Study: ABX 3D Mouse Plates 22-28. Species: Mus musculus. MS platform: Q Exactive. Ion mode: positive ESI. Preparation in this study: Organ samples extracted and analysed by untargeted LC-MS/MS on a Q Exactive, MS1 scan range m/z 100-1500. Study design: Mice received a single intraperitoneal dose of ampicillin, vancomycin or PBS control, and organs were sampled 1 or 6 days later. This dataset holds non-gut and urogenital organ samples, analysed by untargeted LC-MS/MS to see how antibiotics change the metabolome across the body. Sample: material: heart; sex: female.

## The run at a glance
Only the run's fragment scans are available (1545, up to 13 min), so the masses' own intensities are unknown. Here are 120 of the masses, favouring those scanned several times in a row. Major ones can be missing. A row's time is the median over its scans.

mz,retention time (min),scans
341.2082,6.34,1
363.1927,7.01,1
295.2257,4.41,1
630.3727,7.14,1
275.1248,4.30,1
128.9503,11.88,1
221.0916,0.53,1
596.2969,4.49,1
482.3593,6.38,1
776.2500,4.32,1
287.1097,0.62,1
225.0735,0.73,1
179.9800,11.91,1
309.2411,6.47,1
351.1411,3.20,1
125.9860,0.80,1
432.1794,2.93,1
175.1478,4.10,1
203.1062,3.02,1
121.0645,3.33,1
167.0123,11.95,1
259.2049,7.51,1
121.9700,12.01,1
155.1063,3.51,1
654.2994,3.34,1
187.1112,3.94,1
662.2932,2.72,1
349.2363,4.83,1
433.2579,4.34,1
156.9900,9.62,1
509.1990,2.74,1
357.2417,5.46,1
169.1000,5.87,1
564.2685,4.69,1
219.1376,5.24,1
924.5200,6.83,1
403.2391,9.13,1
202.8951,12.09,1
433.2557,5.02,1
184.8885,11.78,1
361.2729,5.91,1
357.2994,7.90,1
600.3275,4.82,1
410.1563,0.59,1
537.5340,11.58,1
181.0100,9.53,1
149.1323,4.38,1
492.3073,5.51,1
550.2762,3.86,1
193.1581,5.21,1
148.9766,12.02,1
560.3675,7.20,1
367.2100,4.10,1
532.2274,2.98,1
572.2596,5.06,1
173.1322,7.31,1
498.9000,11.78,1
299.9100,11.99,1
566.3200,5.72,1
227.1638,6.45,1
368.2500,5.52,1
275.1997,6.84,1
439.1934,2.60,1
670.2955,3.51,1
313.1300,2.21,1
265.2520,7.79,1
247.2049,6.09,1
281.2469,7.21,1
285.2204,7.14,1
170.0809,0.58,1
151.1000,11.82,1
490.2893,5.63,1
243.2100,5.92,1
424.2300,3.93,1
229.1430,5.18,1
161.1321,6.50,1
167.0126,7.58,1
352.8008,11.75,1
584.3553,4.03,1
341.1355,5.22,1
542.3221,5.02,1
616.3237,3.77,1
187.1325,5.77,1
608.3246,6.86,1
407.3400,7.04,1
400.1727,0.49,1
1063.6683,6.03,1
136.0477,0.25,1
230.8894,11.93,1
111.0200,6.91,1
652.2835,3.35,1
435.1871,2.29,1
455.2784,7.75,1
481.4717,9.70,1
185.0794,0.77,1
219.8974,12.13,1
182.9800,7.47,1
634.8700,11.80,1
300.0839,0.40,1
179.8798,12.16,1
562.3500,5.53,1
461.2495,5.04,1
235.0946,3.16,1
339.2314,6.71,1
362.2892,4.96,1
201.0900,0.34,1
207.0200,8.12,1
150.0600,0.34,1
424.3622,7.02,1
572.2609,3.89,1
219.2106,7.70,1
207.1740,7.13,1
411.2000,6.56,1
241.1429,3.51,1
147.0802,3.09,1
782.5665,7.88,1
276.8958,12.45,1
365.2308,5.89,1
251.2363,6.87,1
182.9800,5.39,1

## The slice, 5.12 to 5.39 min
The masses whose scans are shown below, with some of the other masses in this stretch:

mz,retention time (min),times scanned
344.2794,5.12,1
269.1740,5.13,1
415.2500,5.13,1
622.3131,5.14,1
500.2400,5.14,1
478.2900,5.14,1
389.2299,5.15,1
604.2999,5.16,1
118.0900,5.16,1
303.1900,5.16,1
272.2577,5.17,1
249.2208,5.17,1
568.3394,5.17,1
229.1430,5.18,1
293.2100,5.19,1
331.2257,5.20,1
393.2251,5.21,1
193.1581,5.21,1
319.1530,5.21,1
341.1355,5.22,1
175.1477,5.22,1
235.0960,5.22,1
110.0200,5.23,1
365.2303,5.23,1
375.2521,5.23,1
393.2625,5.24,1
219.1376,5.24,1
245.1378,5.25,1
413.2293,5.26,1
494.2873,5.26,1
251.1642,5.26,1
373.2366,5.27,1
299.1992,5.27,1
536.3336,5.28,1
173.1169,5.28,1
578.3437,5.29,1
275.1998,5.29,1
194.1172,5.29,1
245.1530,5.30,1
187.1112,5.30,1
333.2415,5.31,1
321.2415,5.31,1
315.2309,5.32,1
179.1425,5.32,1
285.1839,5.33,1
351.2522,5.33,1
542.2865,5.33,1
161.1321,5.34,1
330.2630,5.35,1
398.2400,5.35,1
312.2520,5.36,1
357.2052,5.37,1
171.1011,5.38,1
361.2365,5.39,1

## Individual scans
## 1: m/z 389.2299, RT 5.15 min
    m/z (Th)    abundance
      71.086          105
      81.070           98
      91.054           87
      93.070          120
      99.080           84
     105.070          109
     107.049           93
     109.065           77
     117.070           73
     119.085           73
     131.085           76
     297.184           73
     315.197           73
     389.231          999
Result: Ion formula probably C23H33O5+. A better scan would help confirm this. Confidence 0.69.
Peak assignments:
  71.086 C5H11+
  81.070 C6H9+
  91.054 C7H7+
  93.070 C7H9+
  99.080 C6H11O+
  105.070 C8H9+
  107.049 C7H7O+
  109.065 C7H9O+
  117.070 C9H9+
  119.085 C9H11+
  131.085 C10H11+
  297.184 C20H25O2+ (loss of C3H8O3)
  389.231 C23H33O5+ (precursor)

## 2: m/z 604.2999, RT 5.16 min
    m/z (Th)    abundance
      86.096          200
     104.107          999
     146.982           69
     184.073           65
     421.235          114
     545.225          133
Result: Ion formula probably C27H52KNO9P+. This ion alone may not settle the call. Confidence 0.52.
Peak assignments:
  86.096 C5H12N+
  104.107 C5H14NO+
  545.225 C24H43KO9P+ (loss of C3H9N)

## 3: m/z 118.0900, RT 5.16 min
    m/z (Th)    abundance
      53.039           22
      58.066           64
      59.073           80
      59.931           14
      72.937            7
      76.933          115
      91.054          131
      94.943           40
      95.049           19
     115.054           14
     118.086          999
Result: Unknown.

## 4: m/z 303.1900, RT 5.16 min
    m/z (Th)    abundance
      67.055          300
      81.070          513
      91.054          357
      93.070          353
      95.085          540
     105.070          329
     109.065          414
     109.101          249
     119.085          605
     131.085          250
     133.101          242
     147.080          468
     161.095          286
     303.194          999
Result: Ranked ion formulas (unconfirmed): C14H27N2O5+ 0.21. Small ions: 133.101 C10H13+, 131.085 C10H11+, 119.085 C9H11+, 109.101 C8H13+, 109.065 C7H9O+, 105.070 C8H9+, 95.085 C7H11+, 93.070 C7H9+, 91.054 C7H7+, 81.070 C6H9+, 67.055 C5H7+. Often a marker: 91.054 (benzyl or tropylium); isomers are possible.

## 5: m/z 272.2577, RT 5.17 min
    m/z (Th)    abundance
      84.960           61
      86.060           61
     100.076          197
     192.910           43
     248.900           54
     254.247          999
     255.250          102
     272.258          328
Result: Likely formula C16H33NO2 ([M+H]+, ion C16H34NO2+). Confidence 0.80.
Possible structures for C16H33NO2 [M+H]+ (probability):
  CCCCCCCCCCCCN1CCOC(O)C1 (in silico): 11%
  other: 89%
Peak assignments:
  86.060 C4H8NO+
  100.076 C5H10NO+
  254.247 C16H32NO+ (loss of H2O)
  272.258 C16H34NO2+ (precursor)

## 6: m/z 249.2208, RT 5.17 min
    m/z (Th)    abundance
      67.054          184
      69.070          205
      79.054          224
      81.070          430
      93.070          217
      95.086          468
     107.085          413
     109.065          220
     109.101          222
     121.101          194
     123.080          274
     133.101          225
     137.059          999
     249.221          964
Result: The ion is C17H29O+. Confidence 0.97.
Peak assignments:
  67.054 C5H7+
  69.070 C5H9+
  79.054 C6H7+
  81.070 C6H9+
  93.070 C7H9+
  95.086 C7H11+
  107.085 C8H11+
  109.065 C7H9O+
  109.101 C8H13+
  121.101 C9H13+
  123.080 C8H11O+
  133.101 C10H13+
  249.221 C17H29O+ (precursor)

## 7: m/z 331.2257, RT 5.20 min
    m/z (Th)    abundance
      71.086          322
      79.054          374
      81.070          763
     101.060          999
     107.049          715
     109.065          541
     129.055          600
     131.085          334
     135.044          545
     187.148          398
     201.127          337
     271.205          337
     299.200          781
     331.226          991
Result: The ion is C21H31O3+. Confidence 1.00.
Peak assignments:
  71.086 C5H11+
  79.054 C6H7+
  81.070 C6H9+
  101.060 C5H9O2+
  107.049 C7H7O+
  109.065 C7H9O+
  129.055 C6H9O3+
  131.085 C10H11+
  135.044 C8H7O2+
  187.148 C14H19+
  201.127 C14H17O+
  271.205 C19H27O+ (loss of C2H4O2)
  299.200 C20H27O2+ (loss of CH4O)
  331.226 C21H31O3+ (precursor)

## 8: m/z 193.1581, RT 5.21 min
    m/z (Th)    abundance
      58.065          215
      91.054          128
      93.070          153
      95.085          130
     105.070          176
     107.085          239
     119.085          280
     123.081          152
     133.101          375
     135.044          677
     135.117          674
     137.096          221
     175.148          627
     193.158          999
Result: Likely formula C13H20O ([M+H]+, ion C13H21O+). Confidence 0.78.
Peak assignments:
  91.054 C7H7+
  93.070 C7H9+
  95.085 C7H11+ (loss of C6H10O)
  105.070 C8H9+ (loss of C5H12O)
  107.085 C8H11+ (loss of C5H10O)
  119.085 C9H11+ (loss of C4H10O)
  123.081 C8H11O+ (loss of C5H10)
  133.101 C10H13+ (loss of C3H8O)
  135.117 C10H15+ (loss of C3H6O)
  137.096 C9H13O+ (loss of C4H8)
  175.148 C13H19+ (loss of H2O)
  193.158 C13H21O+ (precursor)

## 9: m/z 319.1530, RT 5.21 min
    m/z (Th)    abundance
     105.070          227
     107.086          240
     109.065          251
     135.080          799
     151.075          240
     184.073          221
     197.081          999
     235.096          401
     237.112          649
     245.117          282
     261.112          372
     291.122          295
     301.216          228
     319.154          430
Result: Likely formula C18H22O5 ([M+H]+, ion C18H23O5+). Confidence 0.74.
Peak assignments:
  105.070 C8H9+
  107.086 C8H11+
  109.065 C7H9O+
  135.080 C9H11O+
  151.075 C9H11O2+
  197.081 C10H13O4+
  235.096 C13H15O4+ (loss of C5H8O)
  237.112 C13H17O4+ (loss of C5H6O)
  245.117 C15H17O3+ (loss of C3H6O2)
  261.112 C15H17O4+ (loss of C3H6O)
  291.122 C16H19O5+ (loss of C2H4)
  319.154 C18H23O5+ (precursor)

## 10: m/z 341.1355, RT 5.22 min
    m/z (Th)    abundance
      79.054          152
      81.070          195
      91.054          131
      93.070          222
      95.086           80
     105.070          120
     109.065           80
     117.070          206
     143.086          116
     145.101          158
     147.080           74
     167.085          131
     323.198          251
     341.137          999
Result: Appears at about the same time as scan 9, and the two masses fit one molecule, C18H22O5, as [M+H]+ there and [M+Na]+ here. From this scan alone: Small ions: 145.101 C11H13+, 143.086 C11H11+, 117.070 C9H9+, 109.065 C7H9O+, 105.070 C8H9+, 95.086 C7H11+, 93.070 C7H9+, 91.054 C7H7+, 81.070 C6H9+, 79.054 C6H7+. Often a marker: 91.054 (benzyl or tropylium); isomers are possible.

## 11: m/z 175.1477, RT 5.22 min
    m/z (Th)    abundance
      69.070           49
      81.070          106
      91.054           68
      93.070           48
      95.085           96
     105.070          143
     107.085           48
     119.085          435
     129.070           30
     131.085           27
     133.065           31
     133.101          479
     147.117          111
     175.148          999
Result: Comes out with scan 8, and the two masses fit one molecule, C13H20O, as [M+H]+ there and [M+H-H2O]+ here. The ion is then C13H19+.
Possible structures for C13H20O [M+H-H2O]+ (probability):
  2,5,5-trimethyl-1,3,6,7-tetrahydronaphthalen-2-ol, CC1(O)CC=C2C(=CCCC2(C)C)C1: 12%
  CC1=CC2=CC(O)CC(C)(C)C2CC1 (in silico): 3%
  other: 85%
Peak assignments:
  69.070 C5H9+
  81.070 C6H9+ (loss of C7H10)
  91.054 C7H7+ (loss of C6H12)
  93.070 C7H9+ (loss of C6H10)
  95.085 C7H11+ (loss of C6H8)
  105.070 C8H9+ (loss of C5H10)
  107.085 C8H11+ (loss of C5H8)
  119.085 C9H11+ (loss of C4H8)
  131.085 C10H11+ (loss of C3H8)
  133.101 C10H13+ (loss of C3H6)
  147.117 C11H15+ (loss of C2H4)
  175.148 C13H19+ (precursor)

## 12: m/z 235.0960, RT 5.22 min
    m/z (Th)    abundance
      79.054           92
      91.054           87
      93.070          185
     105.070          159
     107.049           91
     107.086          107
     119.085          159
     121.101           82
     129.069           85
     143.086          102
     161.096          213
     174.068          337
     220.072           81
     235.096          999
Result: The ion is C13H15O4+. Confidence 0.98.
Peak assignments:
  79.054 C6H7+
  91.054 C7H7+
  93.070 C7H9+
  105.070 C8H9+
  107.049 C7H7O+
  107.086 C8H11+
  119.085 C9H11+
  121.101 C9H13+
  129.069 C10H9+
  143.086 C11H11+ (loss of C2H4O4)
  161.096 C11H13O+ (loss of C2H2O3)
  174.068 C11H10O2+•
  220.072 C12H12O4+•
  235.096 C13H15O4+ (precursor)

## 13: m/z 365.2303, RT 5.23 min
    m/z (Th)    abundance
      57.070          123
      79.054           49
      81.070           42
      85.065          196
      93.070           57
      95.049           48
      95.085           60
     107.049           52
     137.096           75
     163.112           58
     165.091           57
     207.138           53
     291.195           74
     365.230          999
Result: Ion formula probably C21H33O5+. A better scan would help confirm this. Confidence 0.66.
Peak assignments:
  57.070 C4H9+
  79.054 C6H7+
  81.070 C6H9+
  85.065 C5H9O+
  93.070 C7H9+
  95.049 C6H7O+
  95.085 C7H11+
  107.049 C7H7O+
  137.096 C9H13O+
  163.112 C11H15O+
  165.091 C10H13O2+
  207.138 C13H19O2+
  291.195 C18H27O3+ (loss of C3H6O2)
  365.230 C21H33O5+ (precursor)

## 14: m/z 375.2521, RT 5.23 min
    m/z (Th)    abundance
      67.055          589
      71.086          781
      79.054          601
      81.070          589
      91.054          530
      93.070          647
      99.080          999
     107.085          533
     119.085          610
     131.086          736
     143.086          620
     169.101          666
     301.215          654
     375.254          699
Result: The ion is C23H35O4+. Confidence 1.00.
Peak assignments:
  67.055 C5H7+
  71.086 C5H11+
  79.054 C6H7+
  81.070 C6H9+
  91.054 C7H7+
  93.070 C7H9+
  99.080 C6H11O+
  107.085 C8H11+
  119.085 C9H11+
  131.086 C10H11+
  143.086 C11H11+
  169.101 C13H13+
  301.215 C20H29O2+ (loss of C3H6O2)
  375.254 C23H35O4+ (precursor)

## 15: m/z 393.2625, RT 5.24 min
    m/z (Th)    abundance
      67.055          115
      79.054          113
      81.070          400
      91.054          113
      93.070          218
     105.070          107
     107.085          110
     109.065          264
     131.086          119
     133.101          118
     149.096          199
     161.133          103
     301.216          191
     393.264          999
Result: The ion is C23H37O5+. Confidence 1.00.
Peak assignments:
  67.055 C5H7+
  79.054 C6H7+
  81.070 C6H9+
  91.054 C7H7+
  93.070 C7H9+
  105.070 C8H9+
  107.085 C8H11+
  109.065 C7H9O+
  131.086 C10H11+
  133.101 C10H13+
  149.096 C10H13O+
  161.133 C12H17+
  301.216 C20H29O2+ (loss of C3H8O3)
  393.264 C23H37O5+ (precursor)

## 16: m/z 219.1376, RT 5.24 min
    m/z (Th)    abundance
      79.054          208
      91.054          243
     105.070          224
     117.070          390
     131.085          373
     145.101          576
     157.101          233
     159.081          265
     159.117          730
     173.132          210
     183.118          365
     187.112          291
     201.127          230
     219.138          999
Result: The ion is C14H19O2+. Confidence 1.00.
Peak assignments:
  79.054 C6H7+
  91.054 C7H7+
  105.070 C8H9+
  117.070 C9H9+
  131.085 C10H11+ (loss of C4H8O2)
  145.101 C11H13+ (loss of C3H6O2)
  157.101 C12H13+ (loss of C2H6O2)
  159.081 C11H11O+ (loss of C3H8O)
  159.117 C12H15+ (loss of C2H4O2)
  173.132 C13H17+ (loss of CH2O2)
  187.112 C13H15O+ (loss of CH4O)
  201.127 C14H17O+ (loss of H2O)
  219.138 C14H19O2+ (precursor)

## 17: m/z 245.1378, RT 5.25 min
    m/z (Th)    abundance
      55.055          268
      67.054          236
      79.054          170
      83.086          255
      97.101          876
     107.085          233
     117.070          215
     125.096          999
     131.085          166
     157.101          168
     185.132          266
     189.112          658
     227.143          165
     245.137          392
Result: The ion is C12H21O5+. Confidence 1.00.
Peak assignments:
  55.055 C4H7+
  67.054 C5H7+
  79.054 C6H7+
  83.086 C6H11+
  97.101 C7H13+
  107.085 C8H11+
  117.070 C9H9+
  125.096 C8H13O+
  131.085 C10H11+
  189.112 C9H17O4+ (loss of C3H4O)
  245.137 C12H21O5+ (precursor)

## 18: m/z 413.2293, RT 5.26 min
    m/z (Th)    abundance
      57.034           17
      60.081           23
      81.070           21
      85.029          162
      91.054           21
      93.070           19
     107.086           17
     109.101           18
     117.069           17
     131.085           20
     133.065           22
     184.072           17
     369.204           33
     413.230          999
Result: Ion formula probably C23H34NaO5+. Confidence 0.71.
Peak assignments:
  57.034 C3H5O+
  81.070 C6H9+
  85.029 C4H5O2+
  91.054 C7H7+
  93.070 C7H9+
  107.086 C8H11+
  109.101 C8H13+
  117.069 C9H9+
  131.085 C10H11+
  133.065 C9H9O+
  413.230 C23H34NaO5+ (precursor)

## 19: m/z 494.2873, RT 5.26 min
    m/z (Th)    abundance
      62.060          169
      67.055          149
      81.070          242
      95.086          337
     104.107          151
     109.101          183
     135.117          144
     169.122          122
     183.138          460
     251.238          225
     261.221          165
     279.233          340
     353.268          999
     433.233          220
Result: The ion is C23H45NO8P+. Confidence 0.99. Class: Glycerophospholipids.
Peak assignments:
  62.060 C2H8NO+
  67.055 C5H7+
  81.070 C6H9+
  95.086 C7H11+
  104.107 C5H14NO+
  109.101 C8H13+
  135.117 C10H15+
  169.122 C10H17O2+
  183.138 C11H19O2+
  261.221 C18H29O+
  353.268 C21H37O4+

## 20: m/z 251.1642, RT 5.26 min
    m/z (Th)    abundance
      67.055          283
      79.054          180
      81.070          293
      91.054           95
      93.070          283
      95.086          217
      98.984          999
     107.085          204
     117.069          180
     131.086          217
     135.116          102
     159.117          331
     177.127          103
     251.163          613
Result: The ion is C15H23O3+. Confidence 1.00.
Peak assignments:
  67.055 C5H7+
  79.054 C6H7+
  81.070 C6H9+
  91.054 C7H7+
  93.070 C7H9+
  95.086 C7H11+
  107.085 C8H11+
  117.069 C9H9+
  131.086 C10H11+
  135.116 C10H15+
  159.117 C12H15+ (loss of C3H8O3)
  177.127 C12H17O+ (loss of C3H6O2)
  251.163 C15H23O3+ (precursor)

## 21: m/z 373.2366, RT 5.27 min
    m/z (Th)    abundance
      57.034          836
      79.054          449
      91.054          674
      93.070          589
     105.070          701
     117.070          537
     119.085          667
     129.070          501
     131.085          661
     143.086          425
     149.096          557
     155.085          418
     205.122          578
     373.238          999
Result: Tentatively Prorenoate, CC12CCC(=O)C=C1C1CC1C1C2CCC2(C)C1CCC2(O)CCC(=O)O or a related isomer (C23H32O4, [M+H]+). Confidence 0.58.
Possible structures for C23H32O4 [M+H]+ (probability):
  Prorenoate, CC12CCC(=O)C=C1C1CC1C1C2CCC2(C)C1CCC2(O)CCC(=O)O: 43%
  other: 57%
Peak assignments:
  57.034 C3H5O+
  79.054 C6H7+
  91.054 C7H7+
  93.070 C7H9+
  105.070 C8H9+
  117.070 C9H9+
  119.085 C9H11+
  129.070 C10H9+
  131.085 C10H11+
  143.086 C11H11+
  149.096 C10H13O+
  155.085 C12H11+
  205.122 C13H17O2+
  373.238 C23H33O4+ (precursor)

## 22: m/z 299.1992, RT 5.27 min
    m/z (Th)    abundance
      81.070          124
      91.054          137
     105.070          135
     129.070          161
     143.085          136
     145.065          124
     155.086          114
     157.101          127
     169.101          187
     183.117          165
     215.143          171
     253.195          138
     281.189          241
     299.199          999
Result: The ion is C20H27O2+. Confidence 1.00.
Peak assignments:
  81.070 C6H9+
  91.054 C7H7+
  105.070 C8H9+
  129.070 C10H9+
  143.085 C11H11+
  145.065 C10H9O+
  155.086 C12H11+
  157.101 C12H13+
  169.101 C13H13+
  183.117 C14H15+
  215.143 C15H19O+ (loss of C5H8O)
  253.195 C19H25+ (loss of CH2O2)
  281.189 C20H25O+ (loss of H2O)
  299.199 C20H27O2+ (precursor)

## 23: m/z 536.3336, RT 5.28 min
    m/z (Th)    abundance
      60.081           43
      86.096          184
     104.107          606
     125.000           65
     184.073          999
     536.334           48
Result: A weak lead: LPC 18:2;O, C26H50NO8P, [M+H]+. Confidence 0.95.
Peak assignments:
  60.081 C3H10N+
  86.096 C5H12N+
  104.107 C5H14NO+
  125.000 C2H6O4P+
  184.073 C5H15NO4P+
  536.334 C26H51NO8P+ (precursor)

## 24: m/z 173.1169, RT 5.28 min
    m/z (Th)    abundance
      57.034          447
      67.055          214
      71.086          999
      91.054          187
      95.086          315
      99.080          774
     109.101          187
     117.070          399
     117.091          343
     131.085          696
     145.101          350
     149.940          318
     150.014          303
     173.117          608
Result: The ion is C9H17O3+. Confidence 0.99.
Possible structures (probability):
  [(2R)-2,3-dihydroxypropyl] hexanoate, CCCCCC(=O)OCC(O)CO as [M+H-H2O]+: 8%
  oxiran-2-ylmethyl hexanoate, CCCCCC(=O)OCC1CO1 as [M+H]+: 3%
  other: 89%
Peak assignments:
  57.034 C3H5O+
  67.055 C5H7+
  71.086 C5H11+
  91.054 C7H7+
  95.086 C7H11+ (loss of C2H6O3)
  99.080 C6H11O+ (loss of C3H6O2)
  109.101 C8H13+ (loss of CH2O2 + H2O)
  117.091 C6H13O2+ (loss of C3H4O)
  173.117 C9H17O3+ (precursor)

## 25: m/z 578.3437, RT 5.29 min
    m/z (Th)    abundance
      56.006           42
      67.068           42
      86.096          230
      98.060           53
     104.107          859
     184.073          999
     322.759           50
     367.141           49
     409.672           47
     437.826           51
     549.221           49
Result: Probably PC 20:2;O, C28H52NO9P, as [M+H]+. Confidence 0.82.
Peak assignments:
  86.096 C5H12N+
  98.060 C5H8NO+
  104.107 C5H14NO+
  184.073 C5H15NO4P+

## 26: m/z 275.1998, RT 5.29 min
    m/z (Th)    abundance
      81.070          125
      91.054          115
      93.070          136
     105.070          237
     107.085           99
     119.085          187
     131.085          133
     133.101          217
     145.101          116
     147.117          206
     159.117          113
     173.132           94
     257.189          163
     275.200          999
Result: The ion is C18H27O2+. Confidence 1.00. Class: Fatty Acyls.
Peak assignments:
  81.070 C6H9+
  91.054 C7H7+
  93.070 C7H9+
  105.070 C8H9+
  107.085 C8H11+
  119.085 C9H11+
  131.085 C10H11+
  133.101 C10H13+
  145.101 C11H13+
  147.117 C11H15+
  159.117 C12H15+
  173.132 C13H17+
  257.189 C18H25O+ (loss of H2O)
  275.200 C18H27O2+ (precursor)

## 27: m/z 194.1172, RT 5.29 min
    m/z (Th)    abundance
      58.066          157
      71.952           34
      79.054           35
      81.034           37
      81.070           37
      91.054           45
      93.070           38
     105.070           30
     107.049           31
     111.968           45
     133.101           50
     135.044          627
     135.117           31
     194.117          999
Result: The ion is C11H16NO2+. Confidence 1.00.
Peak assignments:
  58.066 C3H8N+
  79.054 C6H7+
  81.034 C5H5O+
  81.070 C6H9+
  91.054 C7H7+
  93.070 C7H9+
  105.070 C8H9+ (loss of C3H7NO2)
  107.049 C7H7O+ (loss of C4H9NO)
  133.101 C10H13+ (loss of CH3NO2)
  135.044 C8H7O2+ (loss of C3H9N)
  135.117 C10H15+ (loss of CHNO2)
  194.117 C11H16NO2+ (precursor)

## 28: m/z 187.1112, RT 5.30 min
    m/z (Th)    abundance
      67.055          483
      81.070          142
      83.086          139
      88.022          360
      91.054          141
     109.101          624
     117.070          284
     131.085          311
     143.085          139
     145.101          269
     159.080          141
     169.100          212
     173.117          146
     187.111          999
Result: Ion formula probably C13H15O+. Confidence 0.54.
Peak assignments:
  67.055 C5H7+
  81.070 C6H9+
  83.086 C6H11+
  91.054 C7H7+ (loss of C6H8O)
  117.070 C9H9+ (loss of C4H6O)
  131.085 C10H11+ (loss of C3H4O)
  143.085 C11H11+ (loss of C2H4O)
  145.101 C11H13+ (loss of C2H2O)
  159.080 C11H11O+ (loss of C2H4)
  169.100 C13H13+ (loss of H2O)
  187.111 C13H15O+ (precursor)

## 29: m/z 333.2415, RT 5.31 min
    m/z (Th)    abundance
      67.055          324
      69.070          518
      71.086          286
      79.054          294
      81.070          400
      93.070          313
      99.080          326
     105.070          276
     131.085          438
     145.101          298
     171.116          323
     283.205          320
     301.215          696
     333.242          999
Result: Level 3: related to the [M+H-H2O]+ ion of Prostaglandin A1, CCCCCC(O)C=CC1C=CC(=O)C1CCCCCCC(=O)O, with +CH2 (+14.0157 Da). That gives C21H33O3+. The link is tentative.
Peak assignments:
  67.055 C5H7+
  69.070 C5H9+
  71.086 C5H11+
  79.054 C6H7+
  81.070 C6H9+
  93.070 C7H9+
  105.070 C8H9+
  131.085 C10H11+
  145.101 C11H13+
  171.116 C13H15+
  283.205 C20H27O+
  301.215 C20H29O2+ (loss of CH4O)
  333.242 C21H33O3+ (precursor)

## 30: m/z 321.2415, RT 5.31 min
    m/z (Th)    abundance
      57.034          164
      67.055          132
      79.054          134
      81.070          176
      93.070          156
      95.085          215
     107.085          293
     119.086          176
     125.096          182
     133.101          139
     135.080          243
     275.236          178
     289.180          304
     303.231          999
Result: Likely formula C20H32O3 ([M+H]+, ion C20H33O3+). Confidence 0.91.
Peak assignments:
  57.034 C3H5O+
  67.055 C5H7+
  79.054 C6H7+
  81.070 C6H9+
  93.070 C7H9+
  95.085 C7H11+
  107.085 C8H11+
  119.086 C9H11+
  125.096 C8H13O+
  133.101 C10H13+
  135.080 C9H11O+
  275.236 C19H31O+ (loss of CH2O2)
  303.231 C20H31O2+ (loss of H2O)

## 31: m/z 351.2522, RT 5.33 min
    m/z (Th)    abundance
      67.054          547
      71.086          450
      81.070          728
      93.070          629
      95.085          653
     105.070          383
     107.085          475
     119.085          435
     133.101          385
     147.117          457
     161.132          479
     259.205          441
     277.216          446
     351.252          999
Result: A weak lead: MG 18:3;O, C21H36O5, [M+H-H2O]+. Confidence 0.65.
Peak assignments:
  67.054 C5H7+
  71.086 C5H11+
  81.070 C6H9+
  93.070 C7H9+
  95.085 C7H11+
  105.070 C8H9+
  107.085 C8H11+
  119.085 C9H11+
  133.101 C10H13+
  147.117 C11H15+
  161.132 C12H17+
  259.205 C18H27O+ (loss of C3H8O3)
  277.216 C18H29O2+ (loss of C3H6O2)
  351.252 C21H35O4+ (precursor)

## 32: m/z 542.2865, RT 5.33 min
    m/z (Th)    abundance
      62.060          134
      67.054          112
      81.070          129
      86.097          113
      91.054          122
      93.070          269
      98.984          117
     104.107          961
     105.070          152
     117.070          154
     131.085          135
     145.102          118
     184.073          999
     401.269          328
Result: Ranked ion formulas (unconfirmed): C27H45NO8P+ 0.39. Precursor loses C2H8NO4P to 401.269. Small ions: 145.102 C11H13+, 131.085 C10H11+, 117.070 C9H9+, 105.070 C8H9+, 104.107 C5H14NO+, 93.070 C7H9+, 91.054 C7H7+, 86.097 C5H12N+, 81.070 C6H9+, 67.054 C5H7+, 62.060 C2H8NO+. Often a marker: 104.107 (choline); isomers are possible.

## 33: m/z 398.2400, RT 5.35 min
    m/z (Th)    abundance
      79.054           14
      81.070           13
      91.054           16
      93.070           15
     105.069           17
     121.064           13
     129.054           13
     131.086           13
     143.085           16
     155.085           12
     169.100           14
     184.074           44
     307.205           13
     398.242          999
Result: Small ions: 169.100 C13H13+, 155.085 C12H11+, 143.085 C11H11+, 131.086 C10H11+, 121.064 C8H9O+, 105.069 C8H9+, 93.070 C7H9+, 91.054 C7H7+, 81.070 C6H9+, 79.054 C6H7+. Often a marker: 91.054 (benzyl or tropylium); isomers are possible.

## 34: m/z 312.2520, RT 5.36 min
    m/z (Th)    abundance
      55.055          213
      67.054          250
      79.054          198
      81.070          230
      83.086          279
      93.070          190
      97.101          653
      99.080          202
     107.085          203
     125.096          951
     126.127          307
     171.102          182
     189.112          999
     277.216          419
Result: Precursor loses H2O + NH3 to 277.216. Small ions: 126.127 C8H16N+, 125.096 C8H13O+, 107.085 C8H11+, 99.080 C6H11O+, 97.101 C7H13+, 93.070 C7H9+, 83.086 C6H11+, 81.070 C6H9+, 79.054 C6H7+, 67.054 C5H7+, 55.055 C4H7+.

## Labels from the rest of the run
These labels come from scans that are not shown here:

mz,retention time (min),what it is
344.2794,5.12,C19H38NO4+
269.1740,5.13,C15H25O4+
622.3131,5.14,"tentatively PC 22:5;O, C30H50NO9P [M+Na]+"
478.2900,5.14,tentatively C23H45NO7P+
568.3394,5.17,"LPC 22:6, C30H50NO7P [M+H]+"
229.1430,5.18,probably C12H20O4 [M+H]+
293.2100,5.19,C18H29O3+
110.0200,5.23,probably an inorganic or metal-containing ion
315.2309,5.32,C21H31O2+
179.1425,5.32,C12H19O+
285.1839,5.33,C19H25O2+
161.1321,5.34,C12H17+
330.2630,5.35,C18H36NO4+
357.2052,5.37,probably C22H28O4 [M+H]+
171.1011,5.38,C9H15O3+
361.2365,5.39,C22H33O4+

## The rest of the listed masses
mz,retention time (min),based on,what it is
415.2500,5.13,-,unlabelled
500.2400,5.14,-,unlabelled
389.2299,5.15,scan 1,tentatively C23H33O5+
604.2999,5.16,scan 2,tentatively C27H52KNO9P+
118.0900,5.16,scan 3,unlabelled
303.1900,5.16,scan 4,unlabelled
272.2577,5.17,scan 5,probably C16H33NO2 [M+H]+
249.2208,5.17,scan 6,C17H29O+
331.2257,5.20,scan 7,C21H31O3+
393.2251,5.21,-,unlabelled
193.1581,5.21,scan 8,probably C13H20O [M+H]+
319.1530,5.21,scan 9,probably C18H22O5 [M+H]+
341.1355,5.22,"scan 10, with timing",probably [M+Na]+ of the molecule that gives 319.1530 (C18H22O5)
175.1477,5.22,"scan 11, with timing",probably [M+H-H2O]+ of the molecule that gives 193.1581 (C13H20O)
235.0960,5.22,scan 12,C13H15O4+
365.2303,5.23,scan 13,tentatively C21H33O5+
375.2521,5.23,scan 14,C23H35O4+
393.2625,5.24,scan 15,C23H37O5+
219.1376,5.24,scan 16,C14H19O2+
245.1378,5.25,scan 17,C12H21O5+
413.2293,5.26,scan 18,tentatively C23H34NaO5+
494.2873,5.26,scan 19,C23H45NO8P+
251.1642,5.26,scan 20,C15H23O3+
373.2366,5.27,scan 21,"tentatively Prorenoate or an isomer, C23H32O4 [M+H]+"
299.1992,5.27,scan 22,C20H27O2+
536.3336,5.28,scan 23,"tentatively LPC 18:2;O, C26H50NO8P [M+H]+"
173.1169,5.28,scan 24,C9H17O3+
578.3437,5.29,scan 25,"likely PC 20:2;O, C28H52NO9P [M+H]+"
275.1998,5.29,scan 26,C18H27O2+
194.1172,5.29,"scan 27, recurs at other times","C11H16NO2+ (perhaps background, or a peak's tail)"
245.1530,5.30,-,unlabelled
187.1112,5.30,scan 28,tentatively C13H15O+
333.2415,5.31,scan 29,C21H33O3+
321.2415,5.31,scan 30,probably C20H32O3 [M+H]+
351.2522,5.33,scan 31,"tentatively MG 18:3;O, C21H36O5 [M+H-H2O]+"
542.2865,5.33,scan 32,unlabelled
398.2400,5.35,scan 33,unlabelled
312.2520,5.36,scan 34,unlabelled

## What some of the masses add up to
- At 5.21 min, 2 masses probably come from one molecule, C13H20O: 193.1581 [M+H]+ and 175.1477 [M+H-H2O]+.
- At 5.21 min, 2 masses probably come from one molecule, C18H22O5: 319.1530 [M+H]+ and 341.1355 [M+Na]+.